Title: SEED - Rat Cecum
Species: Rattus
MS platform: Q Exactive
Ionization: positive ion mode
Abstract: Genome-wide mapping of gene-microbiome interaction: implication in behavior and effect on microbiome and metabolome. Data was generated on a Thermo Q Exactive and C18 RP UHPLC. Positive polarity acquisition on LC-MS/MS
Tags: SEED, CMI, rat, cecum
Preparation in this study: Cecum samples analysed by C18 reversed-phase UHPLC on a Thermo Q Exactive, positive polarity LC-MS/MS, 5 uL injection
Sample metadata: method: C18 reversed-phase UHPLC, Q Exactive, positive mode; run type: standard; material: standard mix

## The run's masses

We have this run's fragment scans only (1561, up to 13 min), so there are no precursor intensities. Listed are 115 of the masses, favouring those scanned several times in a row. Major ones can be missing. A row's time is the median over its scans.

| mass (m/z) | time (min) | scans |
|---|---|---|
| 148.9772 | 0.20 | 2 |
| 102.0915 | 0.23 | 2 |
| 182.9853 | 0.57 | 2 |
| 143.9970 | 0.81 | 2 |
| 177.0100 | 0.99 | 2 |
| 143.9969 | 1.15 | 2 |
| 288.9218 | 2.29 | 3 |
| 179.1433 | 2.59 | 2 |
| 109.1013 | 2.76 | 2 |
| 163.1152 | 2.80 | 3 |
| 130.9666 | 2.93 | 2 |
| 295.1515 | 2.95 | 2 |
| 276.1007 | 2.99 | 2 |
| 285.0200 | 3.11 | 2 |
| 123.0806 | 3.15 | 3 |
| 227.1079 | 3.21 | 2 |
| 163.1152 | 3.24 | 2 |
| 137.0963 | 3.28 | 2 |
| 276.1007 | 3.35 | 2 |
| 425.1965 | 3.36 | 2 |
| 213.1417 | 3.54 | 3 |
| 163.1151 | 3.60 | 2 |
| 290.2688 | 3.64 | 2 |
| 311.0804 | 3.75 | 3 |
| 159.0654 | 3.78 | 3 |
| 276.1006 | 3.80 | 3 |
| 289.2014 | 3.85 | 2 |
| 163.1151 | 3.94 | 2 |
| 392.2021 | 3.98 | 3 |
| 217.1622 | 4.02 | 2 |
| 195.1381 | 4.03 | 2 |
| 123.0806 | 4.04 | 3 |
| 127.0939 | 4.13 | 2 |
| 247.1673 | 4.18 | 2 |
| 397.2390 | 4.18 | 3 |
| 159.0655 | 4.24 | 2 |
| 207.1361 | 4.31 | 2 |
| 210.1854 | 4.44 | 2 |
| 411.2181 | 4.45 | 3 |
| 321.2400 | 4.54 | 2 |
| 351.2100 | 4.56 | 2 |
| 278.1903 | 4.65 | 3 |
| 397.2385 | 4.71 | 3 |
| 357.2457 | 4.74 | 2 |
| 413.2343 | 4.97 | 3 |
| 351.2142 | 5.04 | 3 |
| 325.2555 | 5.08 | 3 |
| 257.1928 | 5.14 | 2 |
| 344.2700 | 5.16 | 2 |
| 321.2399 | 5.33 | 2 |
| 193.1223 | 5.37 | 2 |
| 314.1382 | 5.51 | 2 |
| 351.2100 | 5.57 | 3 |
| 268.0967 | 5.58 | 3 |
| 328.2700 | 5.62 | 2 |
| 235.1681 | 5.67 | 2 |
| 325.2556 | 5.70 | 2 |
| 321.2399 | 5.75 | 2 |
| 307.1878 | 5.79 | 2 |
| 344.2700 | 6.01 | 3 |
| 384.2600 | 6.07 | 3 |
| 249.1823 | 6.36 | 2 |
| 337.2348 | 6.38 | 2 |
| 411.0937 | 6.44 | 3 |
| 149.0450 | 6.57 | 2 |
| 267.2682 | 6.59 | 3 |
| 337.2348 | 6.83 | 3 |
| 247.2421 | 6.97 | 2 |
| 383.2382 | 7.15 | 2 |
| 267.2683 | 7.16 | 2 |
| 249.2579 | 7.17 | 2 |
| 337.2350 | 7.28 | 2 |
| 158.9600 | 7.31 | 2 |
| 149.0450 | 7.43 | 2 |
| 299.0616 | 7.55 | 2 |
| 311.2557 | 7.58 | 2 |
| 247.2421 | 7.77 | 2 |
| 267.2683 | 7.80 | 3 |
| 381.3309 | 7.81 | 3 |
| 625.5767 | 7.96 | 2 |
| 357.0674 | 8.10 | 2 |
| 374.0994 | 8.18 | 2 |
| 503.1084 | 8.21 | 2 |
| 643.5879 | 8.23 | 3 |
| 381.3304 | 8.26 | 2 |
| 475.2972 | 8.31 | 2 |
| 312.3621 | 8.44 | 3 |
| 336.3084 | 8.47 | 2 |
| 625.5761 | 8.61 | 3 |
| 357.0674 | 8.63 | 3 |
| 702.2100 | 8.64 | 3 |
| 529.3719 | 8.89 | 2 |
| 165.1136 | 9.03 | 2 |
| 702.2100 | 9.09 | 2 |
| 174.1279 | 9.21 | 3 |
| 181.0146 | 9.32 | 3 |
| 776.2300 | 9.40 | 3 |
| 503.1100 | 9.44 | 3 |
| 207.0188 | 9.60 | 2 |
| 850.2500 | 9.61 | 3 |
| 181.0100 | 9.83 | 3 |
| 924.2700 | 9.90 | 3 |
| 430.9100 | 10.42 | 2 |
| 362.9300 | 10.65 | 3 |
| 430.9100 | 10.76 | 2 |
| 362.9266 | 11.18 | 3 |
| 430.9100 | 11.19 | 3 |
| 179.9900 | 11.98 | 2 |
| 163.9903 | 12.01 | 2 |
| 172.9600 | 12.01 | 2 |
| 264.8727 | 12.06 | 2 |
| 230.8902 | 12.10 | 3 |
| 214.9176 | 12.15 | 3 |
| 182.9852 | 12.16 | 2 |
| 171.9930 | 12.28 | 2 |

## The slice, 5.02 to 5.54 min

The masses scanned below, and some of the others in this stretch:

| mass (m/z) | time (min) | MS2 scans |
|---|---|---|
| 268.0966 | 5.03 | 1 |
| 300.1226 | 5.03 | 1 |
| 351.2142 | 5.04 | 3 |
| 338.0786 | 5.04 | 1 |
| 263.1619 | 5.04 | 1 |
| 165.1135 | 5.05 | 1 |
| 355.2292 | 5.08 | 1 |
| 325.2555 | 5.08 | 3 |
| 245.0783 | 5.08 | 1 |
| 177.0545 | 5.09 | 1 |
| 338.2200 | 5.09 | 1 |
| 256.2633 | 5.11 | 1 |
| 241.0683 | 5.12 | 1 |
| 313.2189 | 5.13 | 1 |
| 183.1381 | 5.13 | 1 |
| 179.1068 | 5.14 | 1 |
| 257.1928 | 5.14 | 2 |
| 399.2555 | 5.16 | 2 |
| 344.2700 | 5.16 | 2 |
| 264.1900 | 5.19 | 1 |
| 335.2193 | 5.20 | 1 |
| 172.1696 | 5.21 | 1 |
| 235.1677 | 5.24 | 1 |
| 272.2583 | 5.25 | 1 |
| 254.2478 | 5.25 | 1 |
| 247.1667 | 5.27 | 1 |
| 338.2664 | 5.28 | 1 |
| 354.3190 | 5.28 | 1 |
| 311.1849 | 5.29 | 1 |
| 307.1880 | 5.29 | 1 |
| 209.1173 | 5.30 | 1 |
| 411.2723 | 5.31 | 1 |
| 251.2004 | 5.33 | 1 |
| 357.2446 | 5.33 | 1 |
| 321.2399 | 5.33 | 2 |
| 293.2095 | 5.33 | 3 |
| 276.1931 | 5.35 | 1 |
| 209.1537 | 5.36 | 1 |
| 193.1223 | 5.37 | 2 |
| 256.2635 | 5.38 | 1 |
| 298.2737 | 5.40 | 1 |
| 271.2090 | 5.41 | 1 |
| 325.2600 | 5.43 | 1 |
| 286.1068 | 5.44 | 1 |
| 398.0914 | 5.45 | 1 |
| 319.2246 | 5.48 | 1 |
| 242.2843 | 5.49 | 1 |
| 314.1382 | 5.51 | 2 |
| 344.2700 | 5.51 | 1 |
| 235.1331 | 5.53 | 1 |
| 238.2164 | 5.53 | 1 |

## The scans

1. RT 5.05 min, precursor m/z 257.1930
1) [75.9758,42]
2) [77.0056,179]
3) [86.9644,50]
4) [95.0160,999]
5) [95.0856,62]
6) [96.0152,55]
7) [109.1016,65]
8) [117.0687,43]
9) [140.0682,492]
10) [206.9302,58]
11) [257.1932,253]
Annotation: Small ions: 109.1016 C8H13+, 95.0856 C7H11+.

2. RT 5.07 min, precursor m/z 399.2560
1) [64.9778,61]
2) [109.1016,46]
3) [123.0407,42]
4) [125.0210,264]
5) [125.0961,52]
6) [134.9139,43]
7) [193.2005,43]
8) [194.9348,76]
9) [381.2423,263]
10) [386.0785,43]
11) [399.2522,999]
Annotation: Small ions: 125.0961 C8H13O+, 109.1016 C8H13+.

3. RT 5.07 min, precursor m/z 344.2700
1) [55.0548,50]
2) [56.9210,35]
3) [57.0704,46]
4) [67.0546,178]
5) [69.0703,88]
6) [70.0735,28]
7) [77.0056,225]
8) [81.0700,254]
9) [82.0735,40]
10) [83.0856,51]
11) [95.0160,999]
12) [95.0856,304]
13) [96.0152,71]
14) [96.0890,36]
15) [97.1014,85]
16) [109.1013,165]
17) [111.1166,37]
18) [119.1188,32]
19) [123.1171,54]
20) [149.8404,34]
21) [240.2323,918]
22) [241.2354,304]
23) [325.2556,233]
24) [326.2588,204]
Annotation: Precursor loses H2O to 326.2588. Small ions: 123.1171 C9H15+, 109.1013 C8H13+, 97.1014 C7H13+, 95.0856 C7H11+, 83.0856 C6H11+, 81.0700 C6H9+, 69.0703 C5H9+, 67.0546 C5H7+.

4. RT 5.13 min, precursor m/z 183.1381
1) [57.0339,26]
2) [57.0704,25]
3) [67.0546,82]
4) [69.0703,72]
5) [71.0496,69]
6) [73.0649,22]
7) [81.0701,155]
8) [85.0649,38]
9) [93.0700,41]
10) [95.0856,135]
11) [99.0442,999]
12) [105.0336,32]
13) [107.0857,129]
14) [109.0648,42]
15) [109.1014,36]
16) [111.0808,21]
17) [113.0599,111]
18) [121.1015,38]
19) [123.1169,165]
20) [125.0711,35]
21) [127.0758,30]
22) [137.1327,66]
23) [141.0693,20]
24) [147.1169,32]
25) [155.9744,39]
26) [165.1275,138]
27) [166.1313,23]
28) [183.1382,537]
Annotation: C11H19O2+; most likely C11H18O2 as [M+H]+. No structure assigned. (p = 0.84).
Peak assignments: 67.0546 = C5H7+; 69.0703 = C5H9+; 71.0496 = C4H7O+; 81.0701 = C6H9+; 93.0700 = C7H9+; 95.0856 = C7H11+; 99.0442 = C5H7O2+; 107.0857 = C8H11+; 109.0648 = C7H9O+; 113.0599 = C6H9O2+; 123.1169 = C9H15+; 137.1327 = C10H17+; 165.1275 = C11H17O+; 183.1382 = precursor

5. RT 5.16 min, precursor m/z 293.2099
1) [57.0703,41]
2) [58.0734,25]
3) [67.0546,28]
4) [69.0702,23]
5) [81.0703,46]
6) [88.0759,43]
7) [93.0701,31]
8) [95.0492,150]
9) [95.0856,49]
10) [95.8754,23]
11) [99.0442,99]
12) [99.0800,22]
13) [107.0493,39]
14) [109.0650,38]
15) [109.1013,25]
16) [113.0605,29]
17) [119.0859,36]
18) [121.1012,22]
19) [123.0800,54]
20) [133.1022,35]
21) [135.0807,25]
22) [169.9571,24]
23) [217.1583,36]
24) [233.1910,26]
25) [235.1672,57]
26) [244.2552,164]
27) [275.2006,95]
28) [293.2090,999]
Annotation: Precursor loses H2O to 275.2006. Small ions: 135.0807 C9H11O+, 121.1012 C9H13+, 119.0859 C9H11+, 113.0605 C6H9O2+, 109.1013 C8H13+, 109.0650 C7H9O+, 107.0493 C7H7O+, 99.0442 C5H7O2+, 95.0856 C7H11+, 95.0492 C6H7O+, 93.0701 C7H9+, 88.0759 C4H10NO+, 81.0703 C6H9+, 69.0702 C5H9+, 67.0546 C5H7+, 57.0703 C4H9+.

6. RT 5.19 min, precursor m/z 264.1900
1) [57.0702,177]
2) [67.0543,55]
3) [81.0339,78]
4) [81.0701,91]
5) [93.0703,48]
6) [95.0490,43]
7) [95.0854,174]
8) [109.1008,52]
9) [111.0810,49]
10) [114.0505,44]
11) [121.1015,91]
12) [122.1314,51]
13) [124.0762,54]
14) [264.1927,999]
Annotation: Small ions: 57.0702 C4H9+.

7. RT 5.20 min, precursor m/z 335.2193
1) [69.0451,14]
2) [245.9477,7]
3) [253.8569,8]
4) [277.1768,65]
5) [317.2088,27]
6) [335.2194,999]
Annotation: Precursor loses H2O to 317.2088. Formula candidates: C16H27N6O2+, score 0.53; C15H31N2O6+, score 0.36; C18H32NaO4+, score 0.10. If right, neutral C16H26N6O2, [M+H]+. Under C16H27N6O2+: assigned product ions: 317.2088 C16H25N6O+, 277.1768 C13H21N6O+, 69.0451 C3H5N2+.

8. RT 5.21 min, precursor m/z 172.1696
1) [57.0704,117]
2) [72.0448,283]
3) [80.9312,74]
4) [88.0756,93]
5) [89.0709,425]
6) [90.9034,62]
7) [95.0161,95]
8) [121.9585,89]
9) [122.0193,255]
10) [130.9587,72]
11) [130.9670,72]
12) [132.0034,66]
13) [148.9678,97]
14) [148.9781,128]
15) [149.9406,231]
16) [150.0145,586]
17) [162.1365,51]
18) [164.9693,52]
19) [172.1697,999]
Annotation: C10H22NO+; most likely C10H21NO as [M+H]+. No structure assigned.

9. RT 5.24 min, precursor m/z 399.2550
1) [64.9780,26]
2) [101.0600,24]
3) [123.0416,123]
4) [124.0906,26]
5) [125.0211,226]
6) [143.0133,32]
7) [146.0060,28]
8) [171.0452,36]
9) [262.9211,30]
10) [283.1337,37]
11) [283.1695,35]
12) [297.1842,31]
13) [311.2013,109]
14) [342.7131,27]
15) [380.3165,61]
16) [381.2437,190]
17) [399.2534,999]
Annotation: Precursor loses H2O to 381.2437. Small ions: 101.0600 C5H9O2+.

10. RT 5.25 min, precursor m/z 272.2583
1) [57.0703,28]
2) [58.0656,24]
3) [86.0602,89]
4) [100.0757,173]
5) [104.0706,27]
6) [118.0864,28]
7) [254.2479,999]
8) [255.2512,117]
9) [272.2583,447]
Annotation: C16H34NO2+; most likely C16H33NO2 as [M+H]+. No structure assigned. (p = 0.81).
Candidates for C16H33NO2 [M+H]+, with the chance of each: CCCCCCCCCCCCN1CCOC(O)C1 (in silico), p=11%; something else, p=89%
Peak assignments: 86.0602 = C4H8NO+; 100.0757 = C5H10NO+; 254.2479 = C16H32NO+; 272.2583 = precursor

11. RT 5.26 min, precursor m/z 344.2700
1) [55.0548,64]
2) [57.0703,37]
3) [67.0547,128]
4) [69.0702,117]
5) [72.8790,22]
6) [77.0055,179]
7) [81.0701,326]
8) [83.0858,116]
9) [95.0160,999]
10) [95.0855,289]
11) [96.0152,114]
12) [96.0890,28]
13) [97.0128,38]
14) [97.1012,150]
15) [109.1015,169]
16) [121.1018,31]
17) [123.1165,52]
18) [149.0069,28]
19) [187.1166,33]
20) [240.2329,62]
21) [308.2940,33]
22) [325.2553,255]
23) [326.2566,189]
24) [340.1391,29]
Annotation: Small ions: 123.1165 C9H15+, 109.1015 C8H13+, 97.1012 C7H13+, 95.0855 C7H11+, 83.0858 C6H11+, 81.0701 C6H9+, 69.0702 C5H9+, 67.0547 C5H7+, 55.0548 C4H7+.

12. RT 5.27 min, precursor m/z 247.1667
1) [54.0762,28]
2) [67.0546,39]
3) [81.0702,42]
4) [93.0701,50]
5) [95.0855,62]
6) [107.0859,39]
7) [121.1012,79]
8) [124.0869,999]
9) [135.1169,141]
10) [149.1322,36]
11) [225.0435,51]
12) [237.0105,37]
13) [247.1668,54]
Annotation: Composition C12H19N6+; not identified further. (p = 0.98).
Peak assignments: 81.0702 = C6H9+; 93.0701 = C7H9+; 95.0855 = C7H11+; 124.0869 = C6H10N3+; 247.1668 = precursor

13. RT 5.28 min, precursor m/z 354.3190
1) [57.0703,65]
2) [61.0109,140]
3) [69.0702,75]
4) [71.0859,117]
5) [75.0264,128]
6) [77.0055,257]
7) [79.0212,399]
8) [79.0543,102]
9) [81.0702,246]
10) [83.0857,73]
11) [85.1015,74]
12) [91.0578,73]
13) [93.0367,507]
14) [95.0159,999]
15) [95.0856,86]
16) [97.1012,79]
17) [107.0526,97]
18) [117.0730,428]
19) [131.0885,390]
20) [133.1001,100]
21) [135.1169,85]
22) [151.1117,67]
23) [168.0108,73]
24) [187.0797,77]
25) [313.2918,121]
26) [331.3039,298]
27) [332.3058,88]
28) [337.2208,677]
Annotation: Small ions: 151.1117 C10H15O+, 135.1169 C10H15+, 97.1012 C7H13+, 95.0856 C7H11+, 85.1015 C6H13+, 83.0857 C6H11+, 81.0702 C6H9+, 79.0543 C6H7+, 71.0859 C5H11+, 69.0702 C5H9+, 57.0703 C4H9+.

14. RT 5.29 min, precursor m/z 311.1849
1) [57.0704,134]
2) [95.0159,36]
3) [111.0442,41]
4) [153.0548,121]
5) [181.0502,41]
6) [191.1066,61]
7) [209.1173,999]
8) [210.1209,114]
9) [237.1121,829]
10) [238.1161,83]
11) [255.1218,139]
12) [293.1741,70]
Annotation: C17H27O5+; most likely C17H26O5 as [M+H]+. No structure assigned. (p = 0.82).
Peak assignments: 57.0704 = C4H9+; 111.0442 = C6H7O2+; 153.0548 = C8H9O3+; 181.0502 = C9H9O4+; 191.1066 = C12H15O2+; 209.1173 = C12H17O3+; 237.1121 = C13H17O4+; 255.1218 = C13H19O5+; 293.1741 = C17H25O4+

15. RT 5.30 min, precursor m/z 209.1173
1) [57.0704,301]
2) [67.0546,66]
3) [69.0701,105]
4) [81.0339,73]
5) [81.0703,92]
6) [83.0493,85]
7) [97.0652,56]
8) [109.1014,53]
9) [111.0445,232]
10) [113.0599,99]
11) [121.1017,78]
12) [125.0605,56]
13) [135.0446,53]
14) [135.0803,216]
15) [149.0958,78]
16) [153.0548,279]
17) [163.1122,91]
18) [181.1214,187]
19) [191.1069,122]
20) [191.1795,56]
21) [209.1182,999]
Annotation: Composition C12H17O3+; not identified further. This scan alone may not settle the call. (p = 0.92).
Peak assignments: 57.0704 = C4H9+; 67.0546 = C5H7+; 69.0701 = C5H9+; 81.0339 = C5H5O+; 81.0703 = C6H9+; 83.0493 = C5H7O+; 97.0652 = C6H9O+; 109.1014 = C8H13+; 111.0445 = C6H7O2+; 113.0599 = C6H9O2+; 121.1017 = C9H13+; 125.0605 = C7H9O2+; 135.0446 = C8H7O2+; 135.0803 = C9H11O+; 149.0958 = C10H13O+; 153.0548 = C8H9O3+; 163.1122 = C11H15O+; 191.1069 = C12H15O2+; 209.1182 = precursor

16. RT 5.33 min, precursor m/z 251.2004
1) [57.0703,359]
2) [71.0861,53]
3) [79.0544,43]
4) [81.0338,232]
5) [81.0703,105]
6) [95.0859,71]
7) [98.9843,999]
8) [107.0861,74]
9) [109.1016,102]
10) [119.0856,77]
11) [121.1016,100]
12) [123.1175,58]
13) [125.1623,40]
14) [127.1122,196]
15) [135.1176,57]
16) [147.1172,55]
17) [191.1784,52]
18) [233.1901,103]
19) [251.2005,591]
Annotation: Composition C16H27O2+; not identified further. (p = 1.00).
Peak assignments: 57.0703 = C4H9+; 71.0861 = C5H11+; 79.0544 = C6H7+; 81.0338 = C5H5O+; 81.0703 = C6H9+; 95.0859 = C7H11+; 107.0861 = C8H11+; 109.1016 = C8H13+; 119.0856 = C9H11+; 121.1016 = C9H13+; 123.1175 = C9H15+; 127.1122 = C8H15O+; 135.1176 = C10H15+; 147.1172 = C11H15+; 233.1901 = C16H25O+; 251.2005 = precursor

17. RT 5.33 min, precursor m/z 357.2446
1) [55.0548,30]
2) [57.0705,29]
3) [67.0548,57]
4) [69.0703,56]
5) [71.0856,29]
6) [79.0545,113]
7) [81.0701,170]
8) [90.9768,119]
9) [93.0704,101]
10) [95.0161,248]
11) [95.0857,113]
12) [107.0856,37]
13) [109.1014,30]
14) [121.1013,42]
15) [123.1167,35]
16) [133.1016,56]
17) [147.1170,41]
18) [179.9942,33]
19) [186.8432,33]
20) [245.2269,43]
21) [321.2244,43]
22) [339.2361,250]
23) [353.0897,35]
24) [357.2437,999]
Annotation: Precursor loses 2 H2O to 321.2244. Small ions: 147.1170 C11H15+, 133.1016 C10H13+, 123.1167 C9H15+, 121.1013 C9H13+, 109.1014 C8H13+, 107.0856 C8H11+, 95.0857 C7H11+, 93.0704 C7H9+, 81.0701 C6H9+, 79.0545 C6H7+, 71.0856 C5H11+, 69.0703 C5H9+, 67.0548 C5H7+, 57.0705 C4H9+, 55.0548 C4H7+. Formula candidates: C20H37O3S+, score 0.21.

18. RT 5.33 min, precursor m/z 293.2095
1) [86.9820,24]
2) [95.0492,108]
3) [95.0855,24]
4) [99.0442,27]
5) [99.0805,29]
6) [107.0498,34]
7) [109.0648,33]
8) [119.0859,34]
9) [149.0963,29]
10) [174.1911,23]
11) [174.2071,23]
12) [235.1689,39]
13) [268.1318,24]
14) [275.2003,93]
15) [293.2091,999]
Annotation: Small ions: 149.0963 C10H13O+, 109.0648 C7H9O+, 99.0805 C6H11O+, 99.0442 C5H7O2+, 95.0855 C7H11+, 95.0492 C6H7O+.

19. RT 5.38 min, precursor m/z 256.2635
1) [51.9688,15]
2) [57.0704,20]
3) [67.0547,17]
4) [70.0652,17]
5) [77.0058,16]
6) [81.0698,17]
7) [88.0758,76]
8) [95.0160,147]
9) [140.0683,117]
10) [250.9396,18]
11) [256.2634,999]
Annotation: C16H34NO+; most likely C16H33NO as [M+H]+. No structure assigned.

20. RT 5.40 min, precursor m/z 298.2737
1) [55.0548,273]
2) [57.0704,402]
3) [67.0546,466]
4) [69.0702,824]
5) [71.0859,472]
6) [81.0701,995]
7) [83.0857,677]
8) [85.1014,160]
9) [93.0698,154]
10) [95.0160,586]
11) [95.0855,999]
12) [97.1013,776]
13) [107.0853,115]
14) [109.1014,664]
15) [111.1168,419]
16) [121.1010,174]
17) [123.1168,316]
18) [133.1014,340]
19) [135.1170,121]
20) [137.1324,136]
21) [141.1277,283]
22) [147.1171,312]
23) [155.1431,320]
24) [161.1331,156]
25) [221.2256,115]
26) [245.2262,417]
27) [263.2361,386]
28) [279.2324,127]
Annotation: Composition C18H36NO2+; not identified further. (p = 1.00).
Peak assignments: 55.0548 = C4H7+; 57.0704 = C4H9+; 67.0546 = C5H7+; 69.0702 = C5H9+; 71.0859 = C5H11+; 81.0701 = C6H9+; 83.0857 = C6H11+; 85.1014 = C6H13+; 93.0698 = C7H9+; 95.0855 = C7H11+; 97.1013 = C7H13+; 107.0853 = C8H11+; 109.1014 = C8H13+; 111.1168 = C8H15+; 121.1010 = C9H13+; 123.1168 = C9H15+; 133.1014 = C10H13+; 135.1170 = C10H15+; 137.1324 = C10H17+; 141.1277 = C9H17O+; 147.1171 = C11H15+; 155.1431 = C10H19O+; 161.1331 = C12H17+; 221.2256 = C16H29+; 245.2262 = C18H29+; 263.2361 = C18H31O+

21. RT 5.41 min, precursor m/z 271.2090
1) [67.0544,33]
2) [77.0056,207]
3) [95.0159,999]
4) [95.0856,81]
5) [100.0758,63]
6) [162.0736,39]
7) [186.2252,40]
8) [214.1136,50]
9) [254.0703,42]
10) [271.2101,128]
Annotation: Small ions: 95.0856 C7H11+.

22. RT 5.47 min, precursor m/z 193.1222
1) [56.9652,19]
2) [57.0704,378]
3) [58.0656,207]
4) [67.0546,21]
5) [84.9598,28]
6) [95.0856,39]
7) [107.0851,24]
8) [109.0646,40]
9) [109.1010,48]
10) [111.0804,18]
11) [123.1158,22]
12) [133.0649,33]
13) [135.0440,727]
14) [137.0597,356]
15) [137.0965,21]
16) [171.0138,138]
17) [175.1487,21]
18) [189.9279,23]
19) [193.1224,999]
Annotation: C12H17O2+; most likely C12H16O2 as [M+H]+. No structure assigned. (p = 0.86).
Peak assignments: 57.0704 = C4H9+; 95.0856 = C7H11+; 109.0646 = C7H9O+; 109.1010 = C8H13+; 133.0649 = C9H9O+; 135.0440 = C8H7O2+; 137.0597 = C8H9O2+; 193.1224 = precursor

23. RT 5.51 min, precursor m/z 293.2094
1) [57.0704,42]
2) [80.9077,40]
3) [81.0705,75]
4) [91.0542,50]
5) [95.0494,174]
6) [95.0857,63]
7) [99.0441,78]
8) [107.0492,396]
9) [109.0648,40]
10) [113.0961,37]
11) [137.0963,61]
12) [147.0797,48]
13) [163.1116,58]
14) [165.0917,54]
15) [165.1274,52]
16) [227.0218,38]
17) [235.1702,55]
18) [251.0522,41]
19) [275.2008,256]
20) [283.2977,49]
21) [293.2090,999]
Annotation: Small ions: 137.0963 C9H13O+, 113.0961 C7H13O+, 109.0648 C7H9O+, 107.0492 C7H7O+, 99.0441 C5H7O2+, 95.0857 C7H11+, 95.0494 C6H7O+, 91.0542 C7H7+, 81.0705 C6H9+, 57.0704 C4H9+. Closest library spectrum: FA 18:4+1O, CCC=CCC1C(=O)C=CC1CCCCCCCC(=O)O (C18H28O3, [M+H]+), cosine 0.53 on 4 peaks; too weak to name it.

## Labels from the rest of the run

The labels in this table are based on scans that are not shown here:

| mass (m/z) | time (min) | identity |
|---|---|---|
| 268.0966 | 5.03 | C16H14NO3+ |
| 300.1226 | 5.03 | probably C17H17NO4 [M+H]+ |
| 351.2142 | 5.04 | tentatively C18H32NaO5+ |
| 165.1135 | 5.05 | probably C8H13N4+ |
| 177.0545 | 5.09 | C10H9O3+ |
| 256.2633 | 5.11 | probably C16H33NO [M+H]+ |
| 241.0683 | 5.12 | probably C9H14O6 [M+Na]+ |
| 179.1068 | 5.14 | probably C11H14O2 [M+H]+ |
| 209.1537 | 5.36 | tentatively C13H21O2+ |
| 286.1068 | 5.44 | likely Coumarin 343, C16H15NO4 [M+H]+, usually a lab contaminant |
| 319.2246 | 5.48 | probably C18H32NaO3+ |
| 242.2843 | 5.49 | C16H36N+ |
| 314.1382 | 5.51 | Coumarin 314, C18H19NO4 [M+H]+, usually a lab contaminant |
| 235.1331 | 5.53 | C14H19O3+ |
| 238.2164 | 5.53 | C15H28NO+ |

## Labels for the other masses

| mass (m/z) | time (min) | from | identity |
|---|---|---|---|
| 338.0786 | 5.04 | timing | probably [M+K]+ of the molecule that gives 300.1226 (C17H17NO4) |
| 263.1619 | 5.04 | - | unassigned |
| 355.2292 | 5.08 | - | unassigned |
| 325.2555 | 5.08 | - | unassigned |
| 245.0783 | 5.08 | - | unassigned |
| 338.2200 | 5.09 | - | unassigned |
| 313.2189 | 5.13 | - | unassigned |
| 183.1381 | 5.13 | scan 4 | probably C11H18O2 [M+H]+ |
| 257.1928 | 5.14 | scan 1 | unassigned |
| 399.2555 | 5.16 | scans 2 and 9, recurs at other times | unassigned (perhaps background, or a peak's tail) |
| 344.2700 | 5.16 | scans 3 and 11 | unassigned |
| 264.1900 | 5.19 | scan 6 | unassigned |
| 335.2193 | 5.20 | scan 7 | unassigned |
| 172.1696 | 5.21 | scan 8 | probably C10H21NO [M+H]+ |
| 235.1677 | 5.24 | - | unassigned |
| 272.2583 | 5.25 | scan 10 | probably C16H33NO2 [M+H]+ |
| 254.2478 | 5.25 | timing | probably [M+H-H2O]+ of the molecule that gives 272.2583 (C16H33NO2) |
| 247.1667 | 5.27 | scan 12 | C12H19N6+ |
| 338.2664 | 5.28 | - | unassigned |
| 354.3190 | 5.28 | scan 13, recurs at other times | unassigned (perhaps background, or a peak's tail) |
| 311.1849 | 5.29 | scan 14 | probably C17H26O5 [M+H]+ |
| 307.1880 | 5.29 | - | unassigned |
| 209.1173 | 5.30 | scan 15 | probably C12H17O3+ |
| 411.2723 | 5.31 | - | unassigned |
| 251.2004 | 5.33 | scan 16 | C16H27O2+ |
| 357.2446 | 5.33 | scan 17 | unassigned |
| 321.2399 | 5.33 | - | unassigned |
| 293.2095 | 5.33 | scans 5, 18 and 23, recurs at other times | unassigned (perhaps background, or a peak's tail) |
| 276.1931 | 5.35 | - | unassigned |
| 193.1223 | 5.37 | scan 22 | probably C12H16O2 [M+H]+ |
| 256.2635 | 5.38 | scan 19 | probably C16H33NO [M+H]+ |
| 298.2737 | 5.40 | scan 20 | C18H36NO2+ |
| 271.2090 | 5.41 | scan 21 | unassigned |
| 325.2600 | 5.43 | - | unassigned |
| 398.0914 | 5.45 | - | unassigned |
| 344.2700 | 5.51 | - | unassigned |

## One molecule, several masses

- At 5.03 min, 2 masses probably come from one molecule, C17H17NO4: 300.1226 [M+H]+ and 338.0786 [M+K]+.
- At 5.25 min, 2 masses probably come from one molecule, C16H33NO2: 272.2583 [M+H]+ and 254.2478 [M+H-H2O]+.